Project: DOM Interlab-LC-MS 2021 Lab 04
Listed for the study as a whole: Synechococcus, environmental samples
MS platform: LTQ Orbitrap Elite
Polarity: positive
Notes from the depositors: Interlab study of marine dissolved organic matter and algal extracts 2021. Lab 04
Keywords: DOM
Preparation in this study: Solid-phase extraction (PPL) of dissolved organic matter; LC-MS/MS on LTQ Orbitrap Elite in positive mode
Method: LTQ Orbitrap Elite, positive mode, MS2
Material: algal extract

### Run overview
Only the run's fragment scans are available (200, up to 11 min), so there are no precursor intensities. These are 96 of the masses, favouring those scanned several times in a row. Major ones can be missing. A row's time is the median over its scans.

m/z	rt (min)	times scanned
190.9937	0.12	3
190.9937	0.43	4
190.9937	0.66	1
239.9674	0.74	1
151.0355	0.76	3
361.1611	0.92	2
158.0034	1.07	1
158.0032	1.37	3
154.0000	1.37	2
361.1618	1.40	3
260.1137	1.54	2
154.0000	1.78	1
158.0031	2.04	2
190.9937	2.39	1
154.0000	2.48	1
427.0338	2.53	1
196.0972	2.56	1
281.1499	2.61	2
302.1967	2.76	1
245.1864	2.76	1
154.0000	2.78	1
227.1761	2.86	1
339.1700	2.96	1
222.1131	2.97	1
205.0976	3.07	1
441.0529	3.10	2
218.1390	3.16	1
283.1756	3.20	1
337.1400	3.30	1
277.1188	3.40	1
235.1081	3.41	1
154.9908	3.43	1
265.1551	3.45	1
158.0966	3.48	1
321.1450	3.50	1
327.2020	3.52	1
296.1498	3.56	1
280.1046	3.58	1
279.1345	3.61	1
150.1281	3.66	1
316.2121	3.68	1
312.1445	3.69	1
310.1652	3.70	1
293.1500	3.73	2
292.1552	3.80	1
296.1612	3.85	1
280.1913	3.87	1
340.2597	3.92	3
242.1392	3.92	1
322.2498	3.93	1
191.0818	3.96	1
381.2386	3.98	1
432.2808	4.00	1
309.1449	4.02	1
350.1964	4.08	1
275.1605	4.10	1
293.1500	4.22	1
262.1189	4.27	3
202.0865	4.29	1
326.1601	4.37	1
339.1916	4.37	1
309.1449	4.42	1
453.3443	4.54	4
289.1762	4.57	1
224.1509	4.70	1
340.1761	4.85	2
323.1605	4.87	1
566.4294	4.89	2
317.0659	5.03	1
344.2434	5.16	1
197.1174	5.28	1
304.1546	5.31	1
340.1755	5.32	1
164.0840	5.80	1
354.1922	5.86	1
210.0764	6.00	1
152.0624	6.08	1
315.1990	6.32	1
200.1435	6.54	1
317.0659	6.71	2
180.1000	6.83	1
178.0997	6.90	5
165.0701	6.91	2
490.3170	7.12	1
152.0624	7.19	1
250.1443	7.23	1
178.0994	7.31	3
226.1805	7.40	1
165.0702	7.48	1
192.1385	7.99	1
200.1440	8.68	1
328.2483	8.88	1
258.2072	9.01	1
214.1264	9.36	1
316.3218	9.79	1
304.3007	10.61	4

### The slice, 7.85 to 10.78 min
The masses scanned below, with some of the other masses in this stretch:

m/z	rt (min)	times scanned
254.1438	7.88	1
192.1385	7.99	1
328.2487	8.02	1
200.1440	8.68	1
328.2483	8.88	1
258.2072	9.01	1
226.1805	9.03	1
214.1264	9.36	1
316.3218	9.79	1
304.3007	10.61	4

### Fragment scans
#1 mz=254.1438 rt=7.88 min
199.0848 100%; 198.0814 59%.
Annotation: [M+H]+ of C11H19N5S: Irgarol, CSc1nc(NC2CC2)nc(NC(C)(C)C)n1. Some main peaks are unassigned, so the spectrum may be mixed.

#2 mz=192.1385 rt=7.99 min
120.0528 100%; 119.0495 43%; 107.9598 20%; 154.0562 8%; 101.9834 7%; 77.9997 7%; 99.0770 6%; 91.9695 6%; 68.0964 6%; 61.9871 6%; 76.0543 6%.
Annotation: Ion formula C12H18NO+; adduct and structure open. Some main peaks are unassigned, so the spectrum may be mixed.

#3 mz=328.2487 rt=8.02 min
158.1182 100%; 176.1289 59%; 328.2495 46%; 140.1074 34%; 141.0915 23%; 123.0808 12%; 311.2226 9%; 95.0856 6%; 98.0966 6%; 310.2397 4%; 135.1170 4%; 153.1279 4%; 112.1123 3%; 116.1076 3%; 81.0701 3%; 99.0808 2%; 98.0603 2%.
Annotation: C18H33NO4, [M+H]+: CC(C)CC1NC(=O)CCCCCCCC(C)OC(=O)CC1O or an isomer (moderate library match).
Peak formulas, by exact mass:
- 112.1123 C7H14N+
- 116.1076 C6H14NO+
- 123.0808 C8H11O+
- 135.1170 C10H15+
- 140.1074 C8H14NO+
- 158.1182 C8H16NO2+
- 176.1289 C8H18NO3+
- 310.2397 C18H32NO3+ (loss of H2O)
- 328.2495 C18H34NO4+ precursor

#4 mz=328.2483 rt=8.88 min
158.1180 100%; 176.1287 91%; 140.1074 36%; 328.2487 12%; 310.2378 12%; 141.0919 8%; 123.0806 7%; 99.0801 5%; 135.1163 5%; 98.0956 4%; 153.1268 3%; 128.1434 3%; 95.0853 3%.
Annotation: C18H33NO4, [M+H]+: CC(C)CC1NC(=O)CCCCCCCC(C)OC(=O)CC1O or an isomer (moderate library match).
Peak formulas, by exact mass:
- 123.0806 C8H11O+
- 135.1163 C10H15+
- 140.1074 C8H14NO+
- 158.1180 C8H16NO2+
- 176.1287 C8H18NO3+
- 310.2378 C18H32NO3+ (loss of H2O)
- 328.2487 C18H34NO4+ precursor

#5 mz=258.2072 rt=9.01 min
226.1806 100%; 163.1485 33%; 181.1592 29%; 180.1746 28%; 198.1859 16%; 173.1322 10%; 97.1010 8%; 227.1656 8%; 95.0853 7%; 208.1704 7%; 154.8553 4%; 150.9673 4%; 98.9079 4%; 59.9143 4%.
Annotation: Likely formula C14H27NO3 ([M+H]+, ion C14H28NO3+). (p = 0.97). Class: Fatty Acyls.
Candidates for C14H27NO3 [M+H]+, with the chance of each:
- COC(=O)CCCCCCCCCCCC(N)=O (in silico) 8%
- 14-amino-14-oxotetradecanoic acid, NC(=O)CCCCCCCCCCCCC(=O)O (in silico) 3%
- something else 89%
Peak formulas, by exact mass:
- 95.0853 C7H11+
- 97.1010 C7H13+
- 163.1485 C12H19+
- 173.1322 C13H17+
- 180.1746 C12H22N+ (loss of C2H6O3)
- 181.1592 C12H21O+ (loss of C2H7NO2)
- 198.1859 C12H24NO+ (loss of C2H4O2)
- 208.1704 C13H22NO+
- 226.1806 C13H24NO2+ (loss of CH4O)
- 227.1656 C13H23O3+ (loss of CH5N)

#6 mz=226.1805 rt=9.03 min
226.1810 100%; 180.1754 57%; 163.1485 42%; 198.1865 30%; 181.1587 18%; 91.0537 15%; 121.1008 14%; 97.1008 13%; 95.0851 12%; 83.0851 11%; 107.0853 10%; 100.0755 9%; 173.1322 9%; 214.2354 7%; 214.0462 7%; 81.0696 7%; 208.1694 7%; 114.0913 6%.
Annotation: Ion formula C13H24NO2+; adduct and structure open. (p = 1.00).
Peak formulas, by exact mass:
- 81.0696 C6H9+
- 83.0851 C6H11+
- 91.0537 C7H7+
- 95.0851 C7H11+
- 97.1008 C7H13+
- 100.0755 C5H10NO+
- 107.0853 C8H11+
- 114.0913 C6H12NO+
- 121.1008 C9H13+
- 163.1485 C12H19+ (loss of CH5NO2)
- 173.1322 C13H17+ (loss of 2 H2O + NH3)
- 180.1754 C12H22N+ (loss of CH2O2)
- 181.1587 C12H21O+ (loss of CH3NO)
- 198.1865 C12H24NO+ (loss of CO)
- 208.1694 C13H22NO+ (loss of H2O)
- 226.1810 C13H24NO2+ precursor

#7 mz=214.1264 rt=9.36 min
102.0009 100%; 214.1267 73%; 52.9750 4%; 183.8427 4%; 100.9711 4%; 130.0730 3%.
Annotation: Likely Octhilinone, CCCCCCCCn1sccc1=O (C11H19NOS, [M+H]+). (p = 0.71).
Candidates for C11H19NOS [M+H]+, with the chance of each:
- Octhilinone, CCCCCCCCn1sccc1=O 71%
- something else 29%
Peak formulas, by exact mass:
- 102.0009 C3H4NOS+
- 214.1267 C11H20NOS+ precursor

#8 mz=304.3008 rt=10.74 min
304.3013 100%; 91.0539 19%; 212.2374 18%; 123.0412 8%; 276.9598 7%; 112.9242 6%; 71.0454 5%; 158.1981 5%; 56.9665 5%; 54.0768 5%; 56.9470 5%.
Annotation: Tentatively Benzododecinium, CCCCCCCCCCCC[N+](C)(C)Cc1ccccc1 or a related isomer (C21H38N, [M]+).

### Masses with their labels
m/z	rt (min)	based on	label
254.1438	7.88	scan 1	likely Irgarol, C11H19N5S [M+H]+ (the spectrum may be mixed)
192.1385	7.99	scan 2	probably C12H18NO+ (the spectrum may be mixed)
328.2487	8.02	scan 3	tentatively CC(C)CC1NC(=O)CCCCCCCC(C)OC(=O)CC1O or an isomer, C18H33NO4 [M+H]+
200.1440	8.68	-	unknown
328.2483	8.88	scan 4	tentatively CC(C)CC1NC(=O)CCCCCCCC(C)OC(=O)CC1O or an isomer, C18H33NO4 [M+H]+
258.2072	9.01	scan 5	probably C14H27NO3 [M+H]+
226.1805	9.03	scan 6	C13H24NO2+
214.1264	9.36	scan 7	likely Octhilinone, C11H19NOS [M+H]+, usually a lab contaminant
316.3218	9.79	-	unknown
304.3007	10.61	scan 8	tentatively Benzododecinium or an isomer, C21H38N [M]+, usually a lab contaminant